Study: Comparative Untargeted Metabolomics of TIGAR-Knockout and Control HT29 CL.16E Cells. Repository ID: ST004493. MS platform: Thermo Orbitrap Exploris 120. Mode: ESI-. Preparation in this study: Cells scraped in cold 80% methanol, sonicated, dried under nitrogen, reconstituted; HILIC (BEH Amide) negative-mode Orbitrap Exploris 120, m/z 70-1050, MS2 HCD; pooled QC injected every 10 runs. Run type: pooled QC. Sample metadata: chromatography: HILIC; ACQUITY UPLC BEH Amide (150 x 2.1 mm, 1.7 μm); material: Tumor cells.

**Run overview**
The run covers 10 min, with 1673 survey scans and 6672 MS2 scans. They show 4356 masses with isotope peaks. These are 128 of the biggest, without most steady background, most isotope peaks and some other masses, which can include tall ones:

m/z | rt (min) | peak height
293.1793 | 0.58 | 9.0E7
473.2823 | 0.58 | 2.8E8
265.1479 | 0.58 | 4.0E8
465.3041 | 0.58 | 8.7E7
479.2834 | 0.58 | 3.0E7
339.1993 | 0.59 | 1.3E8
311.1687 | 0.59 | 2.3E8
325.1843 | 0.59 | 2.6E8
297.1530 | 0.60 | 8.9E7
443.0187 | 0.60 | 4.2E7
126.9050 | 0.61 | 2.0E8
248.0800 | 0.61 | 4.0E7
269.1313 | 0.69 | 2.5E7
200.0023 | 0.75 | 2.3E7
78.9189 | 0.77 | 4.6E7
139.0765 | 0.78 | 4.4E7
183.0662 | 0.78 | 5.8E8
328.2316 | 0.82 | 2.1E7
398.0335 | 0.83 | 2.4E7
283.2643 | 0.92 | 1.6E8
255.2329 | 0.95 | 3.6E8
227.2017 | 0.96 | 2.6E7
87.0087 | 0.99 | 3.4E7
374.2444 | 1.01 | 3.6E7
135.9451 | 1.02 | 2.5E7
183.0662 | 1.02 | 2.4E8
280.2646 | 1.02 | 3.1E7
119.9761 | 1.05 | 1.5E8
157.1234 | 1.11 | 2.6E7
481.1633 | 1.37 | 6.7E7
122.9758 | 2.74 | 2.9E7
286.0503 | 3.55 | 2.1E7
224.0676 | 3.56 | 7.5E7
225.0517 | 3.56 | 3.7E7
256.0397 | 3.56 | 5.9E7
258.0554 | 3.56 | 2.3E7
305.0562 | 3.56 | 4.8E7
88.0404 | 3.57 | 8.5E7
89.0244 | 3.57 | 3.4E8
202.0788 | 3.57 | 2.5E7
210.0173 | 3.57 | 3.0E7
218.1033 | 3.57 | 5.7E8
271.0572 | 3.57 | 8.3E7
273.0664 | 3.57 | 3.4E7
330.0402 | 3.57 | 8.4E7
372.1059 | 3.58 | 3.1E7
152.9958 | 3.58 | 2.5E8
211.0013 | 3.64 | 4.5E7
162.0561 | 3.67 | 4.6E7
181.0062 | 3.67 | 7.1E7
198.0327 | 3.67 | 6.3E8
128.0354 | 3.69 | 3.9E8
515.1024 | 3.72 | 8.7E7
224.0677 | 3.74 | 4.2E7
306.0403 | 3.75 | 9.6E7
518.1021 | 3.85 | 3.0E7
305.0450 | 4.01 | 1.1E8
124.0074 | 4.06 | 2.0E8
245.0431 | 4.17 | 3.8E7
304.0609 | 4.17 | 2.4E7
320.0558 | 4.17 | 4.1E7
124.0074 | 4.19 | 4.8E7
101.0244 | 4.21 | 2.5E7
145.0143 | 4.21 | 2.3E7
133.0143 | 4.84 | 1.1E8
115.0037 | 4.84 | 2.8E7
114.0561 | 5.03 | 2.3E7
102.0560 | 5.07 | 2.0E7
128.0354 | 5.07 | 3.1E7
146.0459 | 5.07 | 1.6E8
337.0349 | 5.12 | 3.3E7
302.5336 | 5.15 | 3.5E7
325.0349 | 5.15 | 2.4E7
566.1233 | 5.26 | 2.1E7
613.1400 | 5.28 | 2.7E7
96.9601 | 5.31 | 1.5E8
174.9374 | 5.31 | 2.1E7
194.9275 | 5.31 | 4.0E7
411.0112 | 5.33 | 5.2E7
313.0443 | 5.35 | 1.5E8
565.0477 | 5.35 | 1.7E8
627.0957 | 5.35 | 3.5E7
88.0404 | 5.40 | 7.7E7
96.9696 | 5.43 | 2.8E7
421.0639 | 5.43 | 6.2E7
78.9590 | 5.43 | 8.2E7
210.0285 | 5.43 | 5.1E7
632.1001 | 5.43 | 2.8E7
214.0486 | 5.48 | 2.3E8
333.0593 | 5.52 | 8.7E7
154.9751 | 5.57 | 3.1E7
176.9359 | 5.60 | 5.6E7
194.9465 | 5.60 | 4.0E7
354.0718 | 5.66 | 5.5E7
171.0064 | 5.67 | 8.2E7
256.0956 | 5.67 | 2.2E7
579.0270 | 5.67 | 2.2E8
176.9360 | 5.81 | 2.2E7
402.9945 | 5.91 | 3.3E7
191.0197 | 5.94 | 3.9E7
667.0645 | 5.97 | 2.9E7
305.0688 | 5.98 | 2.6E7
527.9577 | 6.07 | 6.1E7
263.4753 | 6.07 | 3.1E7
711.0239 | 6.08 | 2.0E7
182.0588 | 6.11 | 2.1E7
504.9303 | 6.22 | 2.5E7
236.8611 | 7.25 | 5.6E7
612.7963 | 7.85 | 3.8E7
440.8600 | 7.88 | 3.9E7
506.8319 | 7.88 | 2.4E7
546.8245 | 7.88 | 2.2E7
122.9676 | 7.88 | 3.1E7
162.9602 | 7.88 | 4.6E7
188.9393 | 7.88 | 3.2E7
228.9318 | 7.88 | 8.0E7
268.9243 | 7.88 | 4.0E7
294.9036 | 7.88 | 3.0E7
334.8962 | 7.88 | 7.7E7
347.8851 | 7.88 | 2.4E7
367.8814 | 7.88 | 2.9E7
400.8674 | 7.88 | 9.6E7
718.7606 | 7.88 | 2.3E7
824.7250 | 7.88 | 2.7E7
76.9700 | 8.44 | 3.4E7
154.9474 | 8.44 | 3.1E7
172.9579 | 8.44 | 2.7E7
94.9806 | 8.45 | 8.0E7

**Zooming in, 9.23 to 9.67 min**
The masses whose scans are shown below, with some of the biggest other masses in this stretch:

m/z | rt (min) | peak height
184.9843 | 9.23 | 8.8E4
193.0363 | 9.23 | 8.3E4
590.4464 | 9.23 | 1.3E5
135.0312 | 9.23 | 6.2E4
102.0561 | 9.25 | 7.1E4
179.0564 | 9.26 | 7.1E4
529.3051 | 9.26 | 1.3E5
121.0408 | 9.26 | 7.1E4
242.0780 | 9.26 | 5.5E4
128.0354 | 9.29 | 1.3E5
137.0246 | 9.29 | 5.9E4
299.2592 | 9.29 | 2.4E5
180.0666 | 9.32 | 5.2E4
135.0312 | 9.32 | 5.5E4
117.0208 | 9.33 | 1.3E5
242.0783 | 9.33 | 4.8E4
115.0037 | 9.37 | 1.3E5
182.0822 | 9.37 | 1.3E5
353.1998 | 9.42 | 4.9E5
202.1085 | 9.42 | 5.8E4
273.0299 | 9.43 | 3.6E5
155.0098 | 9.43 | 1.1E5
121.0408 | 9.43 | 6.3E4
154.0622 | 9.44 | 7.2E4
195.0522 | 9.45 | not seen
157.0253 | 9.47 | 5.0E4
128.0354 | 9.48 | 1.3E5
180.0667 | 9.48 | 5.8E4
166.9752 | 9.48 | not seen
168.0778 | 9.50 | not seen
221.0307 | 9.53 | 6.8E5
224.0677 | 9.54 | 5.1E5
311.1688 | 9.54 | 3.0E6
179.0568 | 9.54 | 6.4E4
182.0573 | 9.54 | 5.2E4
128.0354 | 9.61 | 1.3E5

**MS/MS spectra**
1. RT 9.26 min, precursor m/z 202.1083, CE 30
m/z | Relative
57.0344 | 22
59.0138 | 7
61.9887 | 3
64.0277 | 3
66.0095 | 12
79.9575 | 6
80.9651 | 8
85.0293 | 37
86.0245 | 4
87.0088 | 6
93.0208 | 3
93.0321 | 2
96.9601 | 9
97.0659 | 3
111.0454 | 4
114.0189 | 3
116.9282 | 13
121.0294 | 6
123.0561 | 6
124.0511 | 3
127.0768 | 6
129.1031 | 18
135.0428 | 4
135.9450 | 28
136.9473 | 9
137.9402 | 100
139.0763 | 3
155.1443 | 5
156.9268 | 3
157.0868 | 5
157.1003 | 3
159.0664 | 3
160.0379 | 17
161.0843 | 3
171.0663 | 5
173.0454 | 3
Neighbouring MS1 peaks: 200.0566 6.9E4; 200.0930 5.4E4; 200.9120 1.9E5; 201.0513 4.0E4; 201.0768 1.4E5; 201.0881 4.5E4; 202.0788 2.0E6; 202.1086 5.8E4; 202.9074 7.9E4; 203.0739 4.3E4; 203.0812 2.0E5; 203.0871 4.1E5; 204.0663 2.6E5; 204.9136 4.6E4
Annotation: Ion formula probably C9H16NO4-. A better scan would help confirm this. Some main peaks are unassigned, so the spectrum may be mixed. The spectrum may be mixed.

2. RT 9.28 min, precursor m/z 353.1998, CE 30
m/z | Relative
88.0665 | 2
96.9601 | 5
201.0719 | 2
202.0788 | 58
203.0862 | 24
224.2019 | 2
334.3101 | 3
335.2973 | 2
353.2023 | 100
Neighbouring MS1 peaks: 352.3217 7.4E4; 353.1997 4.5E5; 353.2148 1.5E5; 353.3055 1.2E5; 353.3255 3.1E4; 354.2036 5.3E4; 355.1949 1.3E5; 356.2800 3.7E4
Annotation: Likely copper adduct ion: CuC16H36NO3-. Estimated probability 0.57.

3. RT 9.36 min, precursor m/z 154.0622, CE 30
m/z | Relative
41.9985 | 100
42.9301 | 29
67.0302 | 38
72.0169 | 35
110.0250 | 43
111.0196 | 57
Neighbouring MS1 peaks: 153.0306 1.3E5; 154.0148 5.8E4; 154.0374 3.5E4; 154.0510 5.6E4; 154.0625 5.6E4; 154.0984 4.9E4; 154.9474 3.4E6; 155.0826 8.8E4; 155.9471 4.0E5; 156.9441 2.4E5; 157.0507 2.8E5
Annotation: Ion formula C6H8N3O2-; adduct and structure open. Estimated probability 1.00.
Fragment ions: 111.0196: C4H3N2O2- (C2H5N lost); 110.0250: C5H4NO2- (CH4N2 lost); 67.0302: C3H3N2- (C3H5NO2 lost); 41.9985: CNO-

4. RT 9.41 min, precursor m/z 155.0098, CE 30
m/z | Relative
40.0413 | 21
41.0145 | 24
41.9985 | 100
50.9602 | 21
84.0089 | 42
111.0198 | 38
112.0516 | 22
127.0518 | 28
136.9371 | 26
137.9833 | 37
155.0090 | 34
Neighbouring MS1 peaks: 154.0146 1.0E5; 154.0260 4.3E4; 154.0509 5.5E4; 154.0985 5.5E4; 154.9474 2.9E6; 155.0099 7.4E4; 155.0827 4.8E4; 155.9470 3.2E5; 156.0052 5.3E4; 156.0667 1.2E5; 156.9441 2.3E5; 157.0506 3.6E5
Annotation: Likely formula C5H4N2O4 ([M-H]-, ion C5H3N2O4-). Estimated probability 0.93.
Candidates for C5H4N2O4 [M-H]-, with the chance of each: Orotic acid, O=C(O)c1cc(O)nc(O)n1 (0.10); 2,4-dihydroxypyrimidine-5-carboxylic acid, O=C(O)c1c[nH]c(=O)[nH]c1=O (0.07); (2,5-dioxofuran-3-yl)urea, NC(=O)NC1=CC(=O)OC1=O (0.04); 2,4,6-trioxo-1,3-diazinane-5-carbaldehyde, O=CC1C(=O)NC(=O)NC1=O (0.03); none of these (0.76)
Fragment ions: 155.0090: C5H3N2O4- precursor; 111.0198: C4H3N2O2- (CO2 lost); 84.0089: C3H2NO2- (C2HNO2 lost); 41.9985: CNO-

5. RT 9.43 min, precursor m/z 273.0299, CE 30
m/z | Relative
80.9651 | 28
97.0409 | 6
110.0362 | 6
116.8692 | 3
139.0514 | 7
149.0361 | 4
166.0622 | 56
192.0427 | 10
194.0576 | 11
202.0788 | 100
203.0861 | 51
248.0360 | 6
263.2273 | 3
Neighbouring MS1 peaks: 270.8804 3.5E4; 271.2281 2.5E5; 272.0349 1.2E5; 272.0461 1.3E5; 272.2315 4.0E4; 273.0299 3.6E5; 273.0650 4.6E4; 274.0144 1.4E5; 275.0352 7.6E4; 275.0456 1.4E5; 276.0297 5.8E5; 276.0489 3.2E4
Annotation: Ion formula probably C8H9N4O5S-. Some main peaks are unassigned, so the spectrum may be mixed.

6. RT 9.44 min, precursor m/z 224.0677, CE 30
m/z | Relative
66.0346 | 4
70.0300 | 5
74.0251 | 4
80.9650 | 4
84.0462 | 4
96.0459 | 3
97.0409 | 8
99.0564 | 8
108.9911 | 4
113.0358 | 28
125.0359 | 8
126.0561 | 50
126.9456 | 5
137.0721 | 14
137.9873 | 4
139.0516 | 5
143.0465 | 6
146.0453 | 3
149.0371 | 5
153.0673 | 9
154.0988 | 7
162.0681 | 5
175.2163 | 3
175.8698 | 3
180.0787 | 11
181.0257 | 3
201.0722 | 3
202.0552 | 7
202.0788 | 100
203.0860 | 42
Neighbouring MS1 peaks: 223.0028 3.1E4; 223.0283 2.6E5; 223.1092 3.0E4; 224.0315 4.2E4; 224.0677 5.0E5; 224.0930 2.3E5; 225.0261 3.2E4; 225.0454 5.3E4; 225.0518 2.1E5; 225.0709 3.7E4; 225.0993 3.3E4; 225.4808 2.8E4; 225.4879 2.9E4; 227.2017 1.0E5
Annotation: Ion formula probably C9H10N3O4-. Some main peaks are unassigned, so the spectrum may be mixed.

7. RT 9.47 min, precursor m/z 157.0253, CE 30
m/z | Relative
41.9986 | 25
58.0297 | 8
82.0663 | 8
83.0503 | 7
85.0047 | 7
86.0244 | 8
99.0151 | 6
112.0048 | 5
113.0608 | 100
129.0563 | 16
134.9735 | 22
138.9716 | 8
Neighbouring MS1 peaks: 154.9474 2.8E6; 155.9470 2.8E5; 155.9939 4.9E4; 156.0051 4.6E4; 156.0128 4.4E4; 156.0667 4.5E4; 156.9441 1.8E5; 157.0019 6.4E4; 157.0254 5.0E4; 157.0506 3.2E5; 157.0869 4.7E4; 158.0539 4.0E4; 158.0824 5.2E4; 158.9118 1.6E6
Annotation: Ion formula C5H5N2O4-; adduct and structure open. The spectrum may be mixed.

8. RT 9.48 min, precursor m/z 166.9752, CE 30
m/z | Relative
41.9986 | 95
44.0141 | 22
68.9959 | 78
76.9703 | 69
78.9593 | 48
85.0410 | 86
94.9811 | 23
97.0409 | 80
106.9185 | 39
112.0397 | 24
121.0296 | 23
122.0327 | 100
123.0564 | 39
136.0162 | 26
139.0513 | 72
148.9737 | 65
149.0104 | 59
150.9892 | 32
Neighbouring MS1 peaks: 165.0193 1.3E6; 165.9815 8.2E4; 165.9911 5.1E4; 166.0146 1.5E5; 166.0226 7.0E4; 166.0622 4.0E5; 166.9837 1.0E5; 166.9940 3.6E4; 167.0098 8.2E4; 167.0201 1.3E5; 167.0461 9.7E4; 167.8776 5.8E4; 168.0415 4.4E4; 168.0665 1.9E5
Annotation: No confident formula. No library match.

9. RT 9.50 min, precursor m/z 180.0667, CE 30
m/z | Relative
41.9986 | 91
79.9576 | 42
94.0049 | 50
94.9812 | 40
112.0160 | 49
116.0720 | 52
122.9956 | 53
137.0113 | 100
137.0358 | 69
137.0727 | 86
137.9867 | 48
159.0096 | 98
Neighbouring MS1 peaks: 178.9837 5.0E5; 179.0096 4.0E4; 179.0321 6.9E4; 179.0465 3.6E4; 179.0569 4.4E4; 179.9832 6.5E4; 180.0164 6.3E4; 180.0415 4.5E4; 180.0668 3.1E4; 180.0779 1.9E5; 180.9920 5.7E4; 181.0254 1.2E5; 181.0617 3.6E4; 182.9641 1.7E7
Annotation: Ion formula probably C9H10NO3-. A better scan would help confirm this. The spectrum may be mixed.

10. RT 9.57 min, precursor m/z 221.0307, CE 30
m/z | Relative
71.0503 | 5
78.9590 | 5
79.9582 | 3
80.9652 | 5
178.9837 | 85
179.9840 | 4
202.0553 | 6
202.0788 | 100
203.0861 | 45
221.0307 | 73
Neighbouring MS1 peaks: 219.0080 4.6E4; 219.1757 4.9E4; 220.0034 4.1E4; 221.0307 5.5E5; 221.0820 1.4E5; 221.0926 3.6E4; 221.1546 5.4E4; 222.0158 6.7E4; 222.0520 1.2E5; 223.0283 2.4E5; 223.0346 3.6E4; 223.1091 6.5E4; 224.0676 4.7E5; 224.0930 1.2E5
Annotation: Neutral losses: C3H6 to 178.9837. No confident formula. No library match.

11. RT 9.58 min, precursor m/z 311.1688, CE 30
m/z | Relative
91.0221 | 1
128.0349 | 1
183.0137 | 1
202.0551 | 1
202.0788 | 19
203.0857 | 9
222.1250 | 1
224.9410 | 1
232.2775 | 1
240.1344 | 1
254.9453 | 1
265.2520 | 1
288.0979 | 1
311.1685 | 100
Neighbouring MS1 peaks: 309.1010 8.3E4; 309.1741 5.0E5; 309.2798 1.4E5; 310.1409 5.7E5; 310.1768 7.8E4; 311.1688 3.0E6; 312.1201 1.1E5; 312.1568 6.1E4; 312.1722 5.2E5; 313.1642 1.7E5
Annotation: Ion formula probably C17H27O3S-.

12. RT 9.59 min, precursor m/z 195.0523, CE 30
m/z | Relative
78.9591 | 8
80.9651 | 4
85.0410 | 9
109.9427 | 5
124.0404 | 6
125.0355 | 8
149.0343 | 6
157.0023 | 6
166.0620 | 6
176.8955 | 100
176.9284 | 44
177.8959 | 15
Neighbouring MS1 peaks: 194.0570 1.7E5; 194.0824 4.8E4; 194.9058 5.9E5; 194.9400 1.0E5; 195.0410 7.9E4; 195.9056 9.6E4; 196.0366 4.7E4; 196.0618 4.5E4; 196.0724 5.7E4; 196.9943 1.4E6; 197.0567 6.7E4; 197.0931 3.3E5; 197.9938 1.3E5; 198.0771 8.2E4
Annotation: Fragments with one fitting formula: 125.0355 C5H5N2O2-, 124.0404 C6H6NO2-, 85.0410 C3H5N2O-. No confident formula. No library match.

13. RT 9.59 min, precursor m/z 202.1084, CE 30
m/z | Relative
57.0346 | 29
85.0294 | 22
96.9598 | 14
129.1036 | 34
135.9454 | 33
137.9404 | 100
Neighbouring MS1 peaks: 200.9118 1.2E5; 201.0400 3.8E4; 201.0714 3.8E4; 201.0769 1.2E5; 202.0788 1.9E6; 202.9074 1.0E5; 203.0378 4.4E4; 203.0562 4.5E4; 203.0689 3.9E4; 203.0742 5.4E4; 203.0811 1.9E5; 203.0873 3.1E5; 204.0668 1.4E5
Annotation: Ion formula probably C9H16NO4-. The spectrum may be mixed.

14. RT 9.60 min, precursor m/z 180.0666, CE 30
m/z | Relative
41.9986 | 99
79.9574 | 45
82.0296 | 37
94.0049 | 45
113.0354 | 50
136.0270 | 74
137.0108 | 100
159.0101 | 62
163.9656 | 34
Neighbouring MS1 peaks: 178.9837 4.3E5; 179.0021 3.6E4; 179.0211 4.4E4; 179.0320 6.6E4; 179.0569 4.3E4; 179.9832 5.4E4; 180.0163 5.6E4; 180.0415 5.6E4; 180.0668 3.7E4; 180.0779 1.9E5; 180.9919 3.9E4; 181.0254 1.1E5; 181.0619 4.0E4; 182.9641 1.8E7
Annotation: Ion formula probably C9H10NO3-. The spectrum may be mixed.

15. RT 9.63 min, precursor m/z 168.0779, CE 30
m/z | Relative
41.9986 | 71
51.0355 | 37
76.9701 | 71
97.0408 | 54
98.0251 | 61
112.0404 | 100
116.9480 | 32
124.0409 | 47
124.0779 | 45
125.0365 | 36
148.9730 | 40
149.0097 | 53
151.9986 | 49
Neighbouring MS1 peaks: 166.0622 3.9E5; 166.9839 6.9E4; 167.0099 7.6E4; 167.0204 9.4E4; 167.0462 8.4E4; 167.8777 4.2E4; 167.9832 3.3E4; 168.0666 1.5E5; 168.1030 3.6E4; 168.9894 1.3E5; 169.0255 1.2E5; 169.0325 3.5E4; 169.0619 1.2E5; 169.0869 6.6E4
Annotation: Likely formula C7H11N3O2 ([M-H]-, ion C7H10N3O2-). Estimated probability 0.85.
Fragment ions: 125.0365: C5H5N2O2- (C2H5N lost); 124.0409: C6H6NO2- (CH4N2 lost); 112.0404: C5H6NO2- (C2H4N2 lost); 98.0251: C4H4NO2- (C3H6N2 lost); 97.0408: C4H5N2O- (C3H5NO lost); 41.9986: CNO-

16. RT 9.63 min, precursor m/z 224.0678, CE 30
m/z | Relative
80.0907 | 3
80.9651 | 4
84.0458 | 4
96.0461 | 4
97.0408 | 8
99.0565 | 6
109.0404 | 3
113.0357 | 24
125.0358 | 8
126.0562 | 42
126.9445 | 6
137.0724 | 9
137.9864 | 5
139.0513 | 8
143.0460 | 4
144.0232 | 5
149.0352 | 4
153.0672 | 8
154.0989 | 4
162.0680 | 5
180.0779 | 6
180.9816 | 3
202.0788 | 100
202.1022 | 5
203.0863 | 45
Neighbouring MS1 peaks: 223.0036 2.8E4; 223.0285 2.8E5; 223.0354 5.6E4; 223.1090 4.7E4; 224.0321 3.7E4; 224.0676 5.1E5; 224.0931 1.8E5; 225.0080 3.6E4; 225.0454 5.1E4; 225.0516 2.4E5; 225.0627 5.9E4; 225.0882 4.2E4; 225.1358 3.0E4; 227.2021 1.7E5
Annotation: Ion formula probably C9H10N3O4-. Some main peaks are unassigned, so the spectrum may be mixed.

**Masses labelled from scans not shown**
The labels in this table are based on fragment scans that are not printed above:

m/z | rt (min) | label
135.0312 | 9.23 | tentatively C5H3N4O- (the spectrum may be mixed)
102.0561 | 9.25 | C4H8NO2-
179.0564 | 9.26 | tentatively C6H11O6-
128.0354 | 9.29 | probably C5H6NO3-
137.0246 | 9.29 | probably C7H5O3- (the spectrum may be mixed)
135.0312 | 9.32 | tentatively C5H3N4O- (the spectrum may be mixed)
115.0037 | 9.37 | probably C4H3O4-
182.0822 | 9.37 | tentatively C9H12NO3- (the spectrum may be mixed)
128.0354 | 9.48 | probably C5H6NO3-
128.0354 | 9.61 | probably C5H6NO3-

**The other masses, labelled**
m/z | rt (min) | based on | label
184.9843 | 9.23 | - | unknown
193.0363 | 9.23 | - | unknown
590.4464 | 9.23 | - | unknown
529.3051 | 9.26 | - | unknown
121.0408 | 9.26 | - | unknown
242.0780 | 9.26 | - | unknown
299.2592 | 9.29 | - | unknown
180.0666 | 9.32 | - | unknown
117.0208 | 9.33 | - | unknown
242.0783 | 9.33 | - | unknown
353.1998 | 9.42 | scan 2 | probably a copper adduct ion
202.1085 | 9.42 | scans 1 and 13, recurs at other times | tentatively C9H16NO4- (the spectrum may be mixed) (perhaps background, or a peak's tail)
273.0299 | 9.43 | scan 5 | tentatively C8H9N4O5S- (the spectrum may be mixed)
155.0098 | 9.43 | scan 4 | probably C5H4N2O4 [M-H]-
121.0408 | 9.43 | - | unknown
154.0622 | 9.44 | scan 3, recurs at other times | C6H8N3O2- (perhaps background, or a peak's tail)
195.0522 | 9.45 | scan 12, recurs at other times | unknown (perhaps background, or a peak's tail)
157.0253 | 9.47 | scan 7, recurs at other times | probably C5H5N2O4- (the spectrum may be mixed) (perhaps background, or a peak's tail)
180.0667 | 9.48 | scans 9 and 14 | tentatively C9H10NO3- (the spectrum may be mixed)
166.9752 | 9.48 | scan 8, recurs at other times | unknown (perhaps background, or a peak's tail)
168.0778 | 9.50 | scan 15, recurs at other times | probably C7H11N3O2 [M-H]- (not in the survey scan, so doubtful) (perhaps background, or a peak's tail)
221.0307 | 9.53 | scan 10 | unknown
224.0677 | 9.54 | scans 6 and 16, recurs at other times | tentatively C9H10N3O4- (the spectrum may be mixed) (perhaps background, or a peak's tail)
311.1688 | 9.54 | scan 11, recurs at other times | tentatively C17H27O3S- (perhaps background, or a peak's tail)
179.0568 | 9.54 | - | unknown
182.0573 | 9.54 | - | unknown